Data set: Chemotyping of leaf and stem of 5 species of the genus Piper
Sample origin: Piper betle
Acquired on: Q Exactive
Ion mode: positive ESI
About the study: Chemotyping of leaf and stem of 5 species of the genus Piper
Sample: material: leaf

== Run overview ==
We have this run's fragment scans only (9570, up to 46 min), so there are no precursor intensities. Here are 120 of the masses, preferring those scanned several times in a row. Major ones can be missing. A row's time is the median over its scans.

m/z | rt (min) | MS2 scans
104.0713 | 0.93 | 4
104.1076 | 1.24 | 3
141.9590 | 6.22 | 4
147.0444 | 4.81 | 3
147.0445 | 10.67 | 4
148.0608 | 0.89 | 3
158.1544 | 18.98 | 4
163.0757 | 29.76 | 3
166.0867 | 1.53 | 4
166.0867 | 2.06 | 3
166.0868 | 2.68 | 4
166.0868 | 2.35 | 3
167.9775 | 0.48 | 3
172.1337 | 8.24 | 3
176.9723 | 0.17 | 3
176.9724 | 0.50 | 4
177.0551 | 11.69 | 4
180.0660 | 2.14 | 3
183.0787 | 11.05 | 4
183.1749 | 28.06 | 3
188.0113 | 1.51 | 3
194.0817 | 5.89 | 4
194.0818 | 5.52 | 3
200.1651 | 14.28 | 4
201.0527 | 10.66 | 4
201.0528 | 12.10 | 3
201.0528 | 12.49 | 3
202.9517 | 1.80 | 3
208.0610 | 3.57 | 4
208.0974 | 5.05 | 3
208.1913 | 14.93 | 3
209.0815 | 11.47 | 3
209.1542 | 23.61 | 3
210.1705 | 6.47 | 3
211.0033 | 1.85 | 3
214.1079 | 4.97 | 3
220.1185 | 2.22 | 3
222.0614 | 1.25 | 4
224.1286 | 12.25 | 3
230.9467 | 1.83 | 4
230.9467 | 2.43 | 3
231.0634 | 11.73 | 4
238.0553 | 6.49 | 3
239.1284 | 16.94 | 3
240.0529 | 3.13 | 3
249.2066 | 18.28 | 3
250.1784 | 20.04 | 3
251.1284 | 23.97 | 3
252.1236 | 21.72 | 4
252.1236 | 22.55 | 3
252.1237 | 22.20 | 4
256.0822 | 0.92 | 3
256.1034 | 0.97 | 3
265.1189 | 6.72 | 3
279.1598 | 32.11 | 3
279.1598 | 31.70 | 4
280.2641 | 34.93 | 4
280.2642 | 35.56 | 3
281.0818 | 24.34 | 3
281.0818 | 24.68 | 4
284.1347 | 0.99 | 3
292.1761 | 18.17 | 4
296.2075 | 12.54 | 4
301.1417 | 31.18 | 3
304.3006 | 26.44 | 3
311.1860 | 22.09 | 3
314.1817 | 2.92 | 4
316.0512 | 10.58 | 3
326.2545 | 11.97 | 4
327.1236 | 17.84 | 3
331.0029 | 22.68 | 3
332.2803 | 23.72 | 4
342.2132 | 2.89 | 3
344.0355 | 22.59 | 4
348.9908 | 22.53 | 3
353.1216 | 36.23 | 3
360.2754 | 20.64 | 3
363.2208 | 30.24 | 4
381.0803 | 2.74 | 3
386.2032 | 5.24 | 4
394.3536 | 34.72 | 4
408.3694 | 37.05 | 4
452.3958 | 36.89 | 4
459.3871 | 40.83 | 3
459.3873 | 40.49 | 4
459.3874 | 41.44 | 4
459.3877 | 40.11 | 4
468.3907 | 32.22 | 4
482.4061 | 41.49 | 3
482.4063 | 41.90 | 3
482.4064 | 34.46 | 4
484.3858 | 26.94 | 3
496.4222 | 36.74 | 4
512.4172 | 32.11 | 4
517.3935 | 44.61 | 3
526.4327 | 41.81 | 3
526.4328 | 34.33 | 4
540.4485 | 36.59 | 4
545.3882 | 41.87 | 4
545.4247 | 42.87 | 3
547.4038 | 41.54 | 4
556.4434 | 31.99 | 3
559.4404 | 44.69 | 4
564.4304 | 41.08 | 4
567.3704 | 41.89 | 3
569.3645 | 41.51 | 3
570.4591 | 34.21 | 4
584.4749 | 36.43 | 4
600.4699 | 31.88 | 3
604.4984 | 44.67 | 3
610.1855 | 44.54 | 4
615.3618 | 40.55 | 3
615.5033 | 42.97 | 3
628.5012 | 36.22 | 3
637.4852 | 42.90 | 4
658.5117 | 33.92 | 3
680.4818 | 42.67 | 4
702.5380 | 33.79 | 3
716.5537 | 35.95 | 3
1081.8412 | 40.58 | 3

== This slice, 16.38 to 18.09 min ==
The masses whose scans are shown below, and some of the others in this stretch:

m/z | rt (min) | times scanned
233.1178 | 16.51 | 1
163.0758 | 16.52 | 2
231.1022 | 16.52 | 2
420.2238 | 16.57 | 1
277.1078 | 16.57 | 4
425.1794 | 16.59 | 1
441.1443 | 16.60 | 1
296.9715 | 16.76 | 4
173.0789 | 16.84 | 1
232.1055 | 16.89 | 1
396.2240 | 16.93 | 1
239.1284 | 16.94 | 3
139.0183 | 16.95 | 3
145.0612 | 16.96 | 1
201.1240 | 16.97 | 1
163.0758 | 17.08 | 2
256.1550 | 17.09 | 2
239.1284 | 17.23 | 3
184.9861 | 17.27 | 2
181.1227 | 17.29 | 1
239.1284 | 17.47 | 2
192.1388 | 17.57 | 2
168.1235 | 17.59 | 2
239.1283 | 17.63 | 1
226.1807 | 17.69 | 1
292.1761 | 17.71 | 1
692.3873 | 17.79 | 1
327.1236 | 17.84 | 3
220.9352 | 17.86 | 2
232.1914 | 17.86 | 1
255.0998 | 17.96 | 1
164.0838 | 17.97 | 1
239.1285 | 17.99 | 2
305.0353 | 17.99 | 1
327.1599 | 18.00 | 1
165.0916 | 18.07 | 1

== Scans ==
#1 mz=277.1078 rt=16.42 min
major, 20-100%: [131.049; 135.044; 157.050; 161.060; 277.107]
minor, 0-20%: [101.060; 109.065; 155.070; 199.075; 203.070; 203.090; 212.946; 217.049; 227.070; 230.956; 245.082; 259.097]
C15H16O5, seen as [M+H]+. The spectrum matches 7,8-dihydromethysticin, COC1=CC(=O)OC(CCc2ccc3c(c2)OCO3)C1 (MSI level 2). Class: Kavalactones.
Annotated peaks:
  m/z 277.107 C15H17O5+ precursor
  m/z 259.097 C15H15O4+ loss of H2O
  m/z 245.082 C14H13O4+ loss of CH4O
  m/z 227.070 C14H11O3+
  m/z 203.070 C12H11O3+ loss of C3H6O2
  m/z 199.075 C13H11O2+ loss of C2H6O3
  m/z 161.060 C10H9O2+ loss of C5H8O3
  m/z 155.070 C8H11O3+ (piece *CCC1CC(OC)=CC(=O)O1)
  m/z 135.044 C8H7O2+ methylenedioxybenzyl or methoxybenzoyl
  m/z 131.049 C9H7O+ loss of C6H10O4
  m/z 109.065 C7H9O+ loss of C8H8O4

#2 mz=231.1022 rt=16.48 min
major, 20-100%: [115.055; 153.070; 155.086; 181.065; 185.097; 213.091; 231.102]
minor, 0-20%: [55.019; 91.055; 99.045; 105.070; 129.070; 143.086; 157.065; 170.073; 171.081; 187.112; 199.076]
[M+H]+, C14H14O3, COC1=CC(=O)OC(C=Cc2ccccc2)C1, Kawain [level 2].
Annotated peaks:
  m/z 231.102 C14H15O3+ precursor
  m/z 213.091 C14H13O2+ loss of H2O
  m/z 199.076 C13H11O2+ loss of CH4O
  m/z 187.112 C13H15O+ loss of CO2
  m/z 185.097 C13H13O+ loss of CH2O2
  m/z 181.065 C13H9O+
  m/z 171.081 C12H11O+ loss of C2H4O2
  m/z 157.065 C11H9O+ loss of C3H6O2
  m/z 155.086 C12H11+ loss of C2H4O3
  m/z 153.070 C12H9+ loss of C2H6O3
  m/z 143.086 C11H11+ loss of C3H4O3
  m/z 129.070 C10H9+ loss of C4H6O3
  m/z 115.055 C9H7+ loss of C5H8O3
  m/z 99.045 C5H7O2+ loss of C9H8O
  m/z 91.055 C7H7+ benzyl/tropylium
  m/z 55.019 C3H3O+ loss of C11H12O2

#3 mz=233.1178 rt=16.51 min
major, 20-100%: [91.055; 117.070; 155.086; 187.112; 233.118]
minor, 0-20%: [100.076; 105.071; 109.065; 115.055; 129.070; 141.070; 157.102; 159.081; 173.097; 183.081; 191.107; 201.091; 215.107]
Putatively Dihydrokavain (C14H16O3, [M+H]+): COC1=CC(=O)OC(CCc2ccccc2)C1. (Phenylpropanoids and polyketides > Kavalactones).
Annotated peaks:
  m/z 233.118 C14H17O3+ precursor
  m/z 215.107 C14H15O2+ loss of H2O
  m/z 201.091 C13H13O2+ loss of CH4O
  m/z 191.107 C12H15O2+ loss of C2H2O
  m/z 187.112 C13H15O+ loss of CH2O2
  m/z 183.081 C13H11O+
  m/z 173.097 C12H13O+ loss of C2H4O2
  m/z 159.081 C11H11O+ loss of C3H6O2
  m/z 157.102 C12H13+ loss of C2H4O3
  m/z 155.086 C12H11+ loss of C2H6O3
  m/z 141.070 C11H9+ loss of C3H8O3
  m/z 129.070 C10H9+ loss of C4H8O3
  m/z 117.070 C9H9+ loss of C5H8O3
  m/z 115.055 C9H7+ loss of C5H10O3
  m/z 109.065 C7H9O+ loss of C7H8O2
  m/z 105.071 C8H9+ (piece *CCc1ccccc1)
  m/z 91.055 C7H7+ benzyl/tropylium

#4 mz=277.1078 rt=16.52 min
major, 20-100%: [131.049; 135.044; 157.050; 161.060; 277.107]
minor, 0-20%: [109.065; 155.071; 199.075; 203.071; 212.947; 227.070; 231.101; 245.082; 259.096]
C15H16O5, seen as [M+H]+. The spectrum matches 7,8-dihydromethysticin, COC1=CC(=O)OC(CCc2ccc3c(c2)OCO3)C1 (MSI level 2).
Annotated peaks:
  m/z 277.107 C15H17O5+ precursor
  m/z 245.082 C14H13O4+ loss of CH4O
  m/z 231.101 C14H15O3+ loss of CH2O2
  m/z 227.070 C14H11O3+
  m/z 203.071 C12H11O3+ loss of C3H6O2
  m/z 199.075 C13H11O2+ loss of C2H6O3
  m/z 161.060 C10H9O2+ loss of C5H8O3
  m/z 155.071 C8H11O3+ (piece *CCC1CC(OC)=CC(=O)O1)
  m/z 135.044 C8H7O2+ methylenedioxybenzyl or methoxybenzoyl
  m/z 131.049 C9H7O+ loss of C6H10O4
  m/z 109.065 C7H9O+ loss of C8H8O4

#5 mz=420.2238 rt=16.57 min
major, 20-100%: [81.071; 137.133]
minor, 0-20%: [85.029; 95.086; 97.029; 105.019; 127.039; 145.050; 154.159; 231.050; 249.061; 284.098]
[M+NH4]+ of C19H30O9; a weak lead is C=CC(C)(CCC=C(C)C)OC1OC(COC(=O)CC(=O)O)C(O)C(O)C1O or something close to it. (p = 0.51).
Annotated peaks:
  m/z 284.098 C9H18NO9+ loss of C10H16
  m/z 231.050 C9H11O7+ loss of C10H23NO2
  m/z 145.050 C6H9O4+
  m/z 137.133 C10H17+
  m/z 127.039 C6H7O3+
  m/z 105.019 C3H5O4+
  m/z 97.029 C5H5O2+
  m/z 95.086 C7H11+
  m/z 85.029 C4H5O2+
  m/z 81.071 C6H9+
Chance of each structure for C19H30O9 [M+NH4]+:
  C=CC(C)(CCC=C(C)C)OC1OC(COC(=O)CC(=O)O)C(O)C(O)C1O: 32%
  CC(C)=CCCC(C)=CCOC1OC(COC(=O)CC(=O)O)C(O)C(O)C1O: 32%
  not listed: 36%

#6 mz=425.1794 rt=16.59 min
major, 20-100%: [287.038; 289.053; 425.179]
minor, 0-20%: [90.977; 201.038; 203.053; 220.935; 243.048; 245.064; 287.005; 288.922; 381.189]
Elutes with scan 5, and the two masses fit one molecule, C19H30O9, as [M+NH4]+ there and [M+Na]+ here. So this ion is probably C19H30NaO9+.
Annotated peaks:
  m/z 425.179 C19H30NaO9+ precursor
  m/z 381.189 C18H30NaO7+ loss of CO2
  m/z 289.053 C9H14NaO9+ loss of C10H16
  m/z 287.038 C9H12NaO9+ loss of C10H18
  m/z 245.064 C8H14NaO7+ loss of C11H16O2
  m/z 243.048 C8H12NaO7+ loss of C11H18O2
Chance of each structure for C19H30O9 [M+Na]+:
  C=CC(C)(CCC=C(C)C)OC1OC(COC(=O)CC(=O)O)C(O)C(O)C1O: 49%
  CC(C)=CCCC(C)=CCOC1OC(COC(=O)CC(=O)O)C(O)C(O)C1O: 18%
  not listed: 33%

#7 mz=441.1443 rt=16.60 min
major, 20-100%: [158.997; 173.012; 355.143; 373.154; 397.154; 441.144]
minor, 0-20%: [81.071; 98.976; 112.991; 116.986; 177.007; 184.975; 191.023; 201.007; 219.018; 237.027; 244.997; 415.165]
Losses from the precursor: CO2 to 397.154, C3H2O3 to 355.143. Small ions: 81.071 C6H9+. Formula: undetermined. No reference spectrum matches.

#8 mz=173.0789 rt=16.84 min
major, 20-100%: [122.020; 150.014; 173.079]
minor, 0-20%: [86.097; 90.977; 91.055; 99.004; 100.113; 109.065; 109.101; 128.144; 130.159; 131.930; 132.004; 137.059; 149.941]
Ion formula C6H14NaO4+; adduct and structure open. This ion alone may not settle the call. Some main peaks are unassigned, so the spectrum may be mixed.

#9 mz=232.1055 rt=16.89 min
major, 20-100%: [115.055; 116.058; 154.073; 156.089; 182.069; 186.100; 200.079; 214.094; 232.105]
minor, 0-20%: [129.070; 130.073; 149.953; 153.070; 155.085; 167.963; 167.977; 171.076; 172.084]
Ion formula C14H15O3+; adduct and structure open. What was isolated is the M+1 isotope of that ion.

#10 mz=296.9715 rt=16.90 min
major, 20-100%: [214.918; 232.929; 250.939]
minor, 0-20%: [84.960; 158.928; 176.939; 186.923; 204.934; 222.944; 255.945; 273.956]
Likely inorganic or metal-containing ion. (p = 0.80)

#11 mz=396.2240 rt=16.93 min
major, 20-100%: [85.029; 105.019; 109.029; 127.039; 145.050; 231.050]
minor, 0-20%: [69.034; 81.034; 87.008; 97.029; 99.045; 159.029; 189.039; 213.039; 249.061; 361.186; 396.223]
Ion C17H34NO9+, likely [M+NH4]+ of C17H30O9; structure open. (p = 1.00). Likely class: Fatty Acyls.
Annotated peaks:
  m/z 396.223 C17H34NO9+ precursor
  m/z 361.186 C17H29O8+ loss of H2O + NH3
  m/z 213.039 C9H9O6+
  m/z 189.039 C7H9O6+
  m/z 159.029 C6H7O5+
  m/z 145.050 C6H9O4+
  m/z 127.039 C6H7O3+
  m/z 109.029 C6H5O2+
  m/z 105.019 C3H5O4+
  m/z 99.045 C5H7O2+
  m/z 97.029 C5H5O2+
  m/z 87.008 C3H3O3+
  m/z 85.029 C4H5O2+
  m/z 81.034 C5H5O+
  m/z 69.034 C4H5O+
Chance of each structure for C17H30O9 [M+NH4]+:
  CCCCCCCCOC1OC(COC(=O)CC(=O)O)C(O)C(O)C1O (in silico): 17%
  not listed: 83%

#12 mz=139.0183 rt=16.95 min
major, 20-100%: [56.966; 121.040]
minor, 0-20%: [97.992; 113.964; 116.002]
Probably not a sample metabolite as such: calcium adduct ion, CaC4H7N2O+. (p = 0.92)

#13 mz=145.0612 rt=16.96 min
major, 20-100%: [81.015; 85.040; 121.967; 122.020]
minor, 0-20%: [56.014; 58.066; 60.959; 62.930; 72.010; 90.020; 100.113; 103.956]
Losses from the precursor: C2H4O2 to 85.040. Formula: undetermined. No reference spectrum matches.

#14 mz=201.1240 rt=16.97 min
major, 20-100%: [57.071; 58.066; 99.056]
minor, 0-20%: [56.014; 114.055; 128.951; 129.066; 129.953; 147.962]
Ion formula C9H17N2O3+; adduct and structure open. (p = 0.98).
Annotated peaks:
  m/z 129.066 C5H9N2O2+ loss of C4H8O
  m/z 99.056 C4H7N2O+ loss of C5H10O2
  m/z 58.066 C3H8N+ loss of C6H9NO3
  m/z 57.071 C4H9+ loss of C5H8N2O3
  m/z 56.014 C2H2NO+ loss of C7H15NO2

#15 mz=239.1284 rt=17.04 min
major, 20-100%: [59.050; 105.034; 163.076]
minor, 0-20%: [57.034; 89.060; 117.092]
Ion C13H19O4+, likely [M+H]+ of C13H18O4; structure open. (p = 0.98).
Annotated peaks:
  m/z 163.076 C10H11O2+ loss of C3H8O2
  m/z 117.092 C6H13O2+ loss of C7H6O2
  m/z 105.034 C7H5O+ loss of C6H14O3
  m/z 59.050 C3H7O+ loss of C10H12O3
Chance of each structure for C13H18O4 [M+H]+:
  2-[2-(2-methoxyethoxy)ethoxy]-1-phenylethanone, COCCOCCOCC(=O)c1ccccc1: 14%
  1-(2-hydroxypropoxy)propan-2-yl benzoate, CC(O)COCC(C)OC(=O)c1ccccc1: 9%
  not listed: 77%

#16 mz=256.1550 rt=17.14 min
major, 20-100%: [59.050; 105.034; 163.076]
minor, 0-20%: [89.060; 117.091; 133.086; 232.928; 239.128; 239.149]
Ion C13H22NO4+, likely [M+NH4]+ of C13H18O4; structure open. (p = 0.97).
Annotated peaks:
  m/z 239.128 C13H19O4+ loss of NH3
  m/z 163.076 C10H11O2+
  m/z 133.086 C6H13O3+ loss of C7H9NO
  m/z 117.091 C6H13O2+ loss of C7H9NO2
  m/z 105.034 C7H5O+
  m/z 89.060 C4H9O2+ loss of C9H13NO2
  m/z 59.050 C3H7O+ loss of C10H15NO3
Chance of each structure for C13H18O4 [M+NH4]+:
  1-(2-hydroxypropoxy)propan-2-yl benzoate, CC(O)COCC(C)OC(=O)c1ccccc1: 13%
  1-(1-hydroxypropan-2-yloxy)propan-2-yl benzoate, CC(CO)OCC(C)OC(=O)c1ccccc1: 10%
  2-(2-hydroxypropoxy)propyl benzoate, CC(O)COC(C)COC(=O)c1ccccc1: 4%
  2-(1-hydroxypropan-2-yloxy)propyl benzoate, CC(CO)OC(C)COC(=O)c1ccccc1: 3%
  not listed: 70%

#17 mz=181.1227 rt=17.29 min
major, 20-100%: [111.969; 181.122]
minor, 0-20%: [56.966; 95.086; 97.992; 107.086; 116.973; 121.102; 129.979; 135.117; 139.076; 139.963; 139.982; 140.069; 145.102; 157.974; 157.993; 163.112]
Ion C11H17O2+, likely [M+H]+ of C11H16O2; structure open.

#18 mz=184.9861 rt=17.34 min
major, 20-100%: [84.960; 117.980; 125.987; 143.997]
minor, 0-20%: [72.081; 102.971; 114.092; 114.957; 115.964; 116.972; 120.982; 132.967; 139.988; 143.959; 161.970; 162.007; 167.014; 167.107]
Likely inorganic or metal-containing ion. (p = 0.80)

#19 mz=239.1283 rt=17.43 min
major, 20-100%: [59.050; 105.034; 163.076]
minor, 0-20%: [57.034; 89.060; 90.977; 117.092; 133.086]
Ion C13H19O4+, likely [M+H]+ of C13H18O4; structure open. (p = 0.98).
Annotated peaks:
  m/z 163.076 C10H11O2+ loss of C3H8O2
  m/z 133.086 C6H13O3+ loss of C7H6O
  m/z 117.092 C6H13O2+ loss of C7H6O2
  m/z 105.034 C7H5O+ loss of C6H14O3
  m/z 89.060 C4H9O2+ loss of C9H10O2
  m/z 59.050 C3H7O+ loss of C10H12O3
Chance of each structure for C13H18O4 [M+H]+:
  2-[2-(2-methoxyethoxy)ethoxy]-1-phenylethanone, COCCOCCOCC(=O)c1ccccc1: 14%
  1-(2-hydroxypropoxy)propan-2-yl benzoate, CC(O)COCC(C)OC(=O)c1ccccc1: 9%
  not listed: 77%

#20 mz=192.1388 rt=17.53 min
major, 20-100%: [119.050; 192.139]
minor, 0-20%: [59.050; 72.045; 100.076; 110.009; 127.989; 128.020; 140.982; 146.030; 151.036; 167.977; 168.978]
Ion formula C12H18NO+; adduct and structure open. (p = 1.00). Likely class: Benzene and substituted derivatives.
Annotated peaks:
  m/z 192.139 C12H18NO+ precursor
  m/z 119.050 C8H7O+ loss of C4H11N
  m/z 100.076 C5H10NO+ loss of C7H8

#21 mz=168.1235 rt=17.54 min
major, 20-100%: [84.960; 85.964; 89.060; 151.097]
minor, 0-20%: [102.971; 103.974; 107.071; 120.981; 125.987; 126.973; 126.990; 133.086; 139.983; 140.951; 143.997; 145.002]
Ion C6H18NO4+, likely [M+NH4]+ of C6H14O4; structure open. Some main peaks are unassigned, so the spectrum may be mixed.

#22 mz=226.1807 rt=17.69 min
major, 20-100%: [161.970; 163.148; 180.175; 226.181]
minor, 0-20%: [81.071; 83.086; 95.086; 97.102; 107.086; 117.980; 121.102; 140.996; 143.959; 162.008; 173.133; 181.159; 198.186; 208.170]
Ion formula C13H24NO2+; adduct and structure open. (p = 1.00).
Annotated peaks:
  m/z 226.181 C13H24NO2+ precursor
  m/z 208.170 C13H22NO+ loss of H2O
  m/z 198.186 C12H24NO+ loss of CO
  m/z 181.159 C12H21O+ loss of CH3NO
  m/z 180.175 C12H22N+ loss of CH2O2
  m/z 173.133 C13H17+ loss of 2 H2O + NH3
  m/z 163.148 C12H19+ loss of CH5NO2
  m/z 121.102 C9H13+ loss of C4H11NO2
  m/z 107.086 C8H11+ loss of C5H13NO2
  m/z 97.102 C7H13+ loss of C6H11NO2
  m/z 95.086 C7H11+ loss of C6H13NO2
  m/z 83.086 C6H11+ loss of C7H13NO2
  m/z 81.071 C6H9+ loss of C7H15NO2
Chance of each structure:
  13-amino-13-oxotridecanoic acid, NC(=O)CCCCCCCCCCCC(=O)O as [M+H-H2O]+ (in silico): 9%
  azacyclotetradecane-2,14-dione, O=C1CCCCCCCCCCCC(=O)N1 as [M+H]+: 5%
  not listed: 86%

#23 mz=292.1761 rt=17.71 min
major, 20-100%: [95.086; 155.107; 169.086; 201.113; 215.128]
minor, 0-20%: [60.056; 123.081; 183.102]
Ion C13H26NO6+, likely [M+NH4]+ of C13H22O6; structure open. (p = 0.93). Likely class: Carboxylic acids and derivatives.
Annotated peaks:
  m/z 215.128 C11H19O4+ loss of C2H7NO2
  m/z 201.113 C10H17O4+ loss of C3H9NO2
  m/z 155.107 C9H15O2+ loss of C4H11NO4
  m/z 123.081 C8H11O+
  m/z 95.086 C7H11+ loss of C6H15NO6
Chance of each structure for C13H22O6 [M+NH4]+:
  2,2-bis(acetyloxymethyl)pentyl acetate, CCCC(COC(C)=O)(COC(C)=O)COC(C)=O: 10%
  CCCCC(OC(C)=O)C(COC(C)=O)OC(C)=O (in silico): 9%
  (3,5-diacetyloxy-2,4-dimethylpentyl) acetate, CC(=O)OCC(C)C(OC(C)=O)C(C)COC(C)=O: 3%
  4,5-diacetyloxyheptan-3-yl acetate, CCC(OC(C)=O)C(OC(C)=O)C(CC)OC(C)=O: 3%
  not listed: 75%

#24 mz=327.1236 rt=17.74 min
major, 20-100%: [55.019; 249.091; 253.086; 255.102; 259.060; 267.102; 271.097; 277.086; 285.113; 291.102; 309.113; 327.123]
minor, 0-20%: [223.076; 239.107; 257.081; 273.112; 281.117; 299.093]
Ion C19H19O5+, likely [M+H]+ of C19H18O5; structure open. (p = 0.78).
Annotated peaks:
  m/z 327.123 C19H19O5+ precursor
  m/z 309.113 C19H17O4+ loss of H2O
  m/z 299.093 C17H15O5+ loss of C2H4
  m/z 291.102 C19H15O3+ loss of 2 H2O
  m/z 285.113 C17H17O4+ loss of C2H2O
  m/z 281.117 C18H17O3+ loss of CH2O2
  m/z 277.086 C18H13O3+
  m/z 273.112 C16H17O4+ loss of C3H2O
  m/z 271.097 C16H15O4+ loss of C3H4O
  m/z 267.102 C17H15O3+ loss of C2H4O2
  m/z 257.081 C15H13O4+ loss of C4H6O
  m/z 255.102 C16H15O3+ loss of C3H4O2
  m/z 253.086 C16H13O3+ loss of C3H6O2
  m/z 249.091 C17H13O2+ loss of C2H6O3
  m/z 239.107 C16H15O2+ loss of C3H4O3
  m/z 223.076 C15H11O2+ loss of C4H8O3
  m/z 55.019 C3H3O+

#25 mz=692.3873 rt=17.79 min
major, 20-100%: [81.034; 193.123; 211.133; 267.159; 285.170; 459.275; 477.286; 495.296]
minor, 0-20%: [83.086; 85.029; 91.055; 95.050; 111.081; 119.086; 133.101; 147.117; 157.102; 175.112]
Likely the lipid MGDG 24:4;O4 (C33H54O14, [M+NH4]+). (p = 0.80).
Annotated peaks:
  m/z 495.296 C27H43O8+ loss of C6H15NO6
  m/z 285.170 C15H25O5+
  m/z 267.159 C15H23O4+
  m/z 211.133 C12H19O3+
  m/z 193.123 C12H17O2+
  m/z 175.112 C12H15O+
  m/z 157.102 C12H13+
  m/z 147.117 C11H15+
  m/z 133.101 C10H13+
  m/z 119.086 C9H11+
  m/z 111.081 C7H11O+
  m/z 95.050 C6H7O+
  m/z 91.055 C7H7+
  m/z 85.029 C4H5O2+
  m/z 83.086 C6H11+
  m/z 81.034 C5H5O+

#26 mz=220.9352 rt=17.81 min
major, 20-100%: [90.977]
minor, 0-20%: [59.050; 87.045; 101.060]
Formula: undetermined. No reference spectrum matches.

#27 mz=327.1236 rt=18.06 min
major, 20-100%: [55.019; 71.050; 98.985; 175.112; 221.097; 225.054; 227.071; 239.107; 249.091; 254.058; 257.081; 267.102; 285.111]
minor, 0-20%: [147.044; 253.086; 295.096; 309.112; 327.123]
Ion formula C19H19O5+; adduct and structure open. (p = 0.99).
Annotated peaks:
  m/z 327.123 C19H19O5+ precursor
  m/z 309.112 C19H17O4+ loss of H2O
  m/z 295.096 C18H15O4+ loss of CH4O
  m/z 267.102 C17H15O3+ loss of C2H4O2
  m/z 257.081 C15H13O4+ loss of C4H6O
  m/z 254.058 C15H10O4+•
  m/z 253.086 C16H13O3+ loss of C3H6O2
  m/z 249.091 C17H13O2+ loss of C2H6O3
  m/z 239.107 C16H15O2+ loss of C3H4O3
  m/z 227.071 C14H11O3+ loss of C5H8O2
  m/z 225.054 C14H9O3+ loss of C5H10O2
  m/z 221.097 C16H13O+ loss of C3H6O4
  m/z 175.112 C12H15O+ loss of C7H4O4
  m/z 147.044 C9H7O2+ loss of C10H12O3
  m/z 71.050 C4H7O+
  m/z 55.019 C3H3O+

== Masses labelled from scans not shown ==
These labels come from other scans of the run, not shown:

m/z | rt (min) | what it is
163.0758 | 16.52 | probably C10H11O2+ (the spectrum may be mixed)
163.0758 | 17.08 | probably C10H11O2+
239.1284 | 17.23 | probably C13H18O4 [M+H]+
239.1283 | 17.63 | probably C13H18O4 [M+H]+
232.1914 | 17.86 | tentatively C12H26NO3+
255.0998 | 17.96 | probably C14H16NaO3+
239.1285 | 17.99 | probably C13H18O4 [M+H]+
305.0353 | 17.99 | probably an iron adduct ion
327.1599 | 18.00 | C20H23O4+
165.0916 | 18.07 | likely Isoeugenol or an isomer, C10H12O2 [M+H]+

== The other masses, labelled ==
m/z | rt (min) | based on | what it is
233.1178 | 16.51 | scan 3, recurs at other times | putatively Dihydrokavain, C14H16O3 [M+H]+ (perhaps background, or a peak's tail)
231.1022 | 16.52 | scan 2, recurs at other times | putatively Kawain, C14H14O3 [M+H]+ (perhaps background, or a peak's tail)
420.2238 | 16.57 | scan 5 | tentatively C=CC(C)(CCC=C(C)C)OC1OC(COC(=O)CC(=O)O)C(O)C(O)C1O or an isomer, C19H30O9 [M+NH4]+
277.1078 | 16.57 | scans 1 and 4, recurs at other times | putatively 7,8-dihydromethysticin, C15H16O5 [M+H]+ (perhaps background, or a peak's tail)
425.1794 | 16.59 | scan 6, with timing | probably [M+Na]+ of the molecule that gives 420.2238 (C19H30O9)
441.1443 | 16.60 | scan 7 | no label
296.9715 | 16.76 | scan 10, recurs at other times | probably an inorganic or metal-containing ion (perhaps background, or a peak's tail)
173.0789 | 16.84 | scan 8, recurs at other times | probably C6H14NaO4+ (the spectrum may be mixed) (perhaps background, or a peak's tail)
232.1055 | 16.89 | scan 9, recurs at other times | perhaps an isotope peak of C14H15O3+ (perhaps background, or a peak's tail)
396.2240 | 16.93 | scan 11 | probably C17H30O9 [M+NH4]+
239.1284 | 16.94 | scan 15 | probably C13H18O4 [M+H]+
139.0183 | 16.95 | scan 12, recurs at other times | probably a calcium adduct ion (perhaps background, or a peak's tail)
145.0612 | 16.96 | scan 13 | no label
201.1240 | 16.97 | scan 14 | C9H17N2O3+
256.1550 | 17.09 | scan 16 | probably C13H18O4 [M+NH4]+
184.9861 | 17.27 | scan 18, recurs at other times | probably an inorganic or metal-containing ion (perhaps background, or a peak's tail)
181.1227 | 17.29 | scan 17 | probably C11H16O2 [M+H]+
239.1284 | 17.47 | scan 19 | probably C13H18O4 [M+H]+
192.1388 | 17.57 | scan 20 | C12H18NO+
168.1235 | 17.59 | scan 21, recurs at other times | probably C6H14O4 [M+NH4]+ (the spectrum may be mixed) (perhaps background, or a peak's tail)
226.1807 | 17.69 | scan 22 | C13H24NO2+
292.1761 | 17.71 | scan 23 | probably C13H22O6 [M+NH4]+
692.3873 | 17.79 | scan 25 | likely MGDG 24:4;O4, C33H54O14 [M+NH4]+
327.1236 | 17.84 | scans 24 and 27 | probably C19H18O5 [M+H]+
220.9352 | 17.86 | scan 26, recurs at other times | no label (perhaps background, or a peak's tail)
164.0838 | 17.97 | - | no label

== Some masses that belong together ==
- At 16.57 min, 2 masses probably come from one molecule, tentatively C=CC(C)(CCC=C(C)C)OC1OC(COC(=O)CC(=O)O)C(O)C(O)C1O or an isomer (C19H30O9): 420.2238 [M+NH4]+ and 425.1794 [M+Na]+.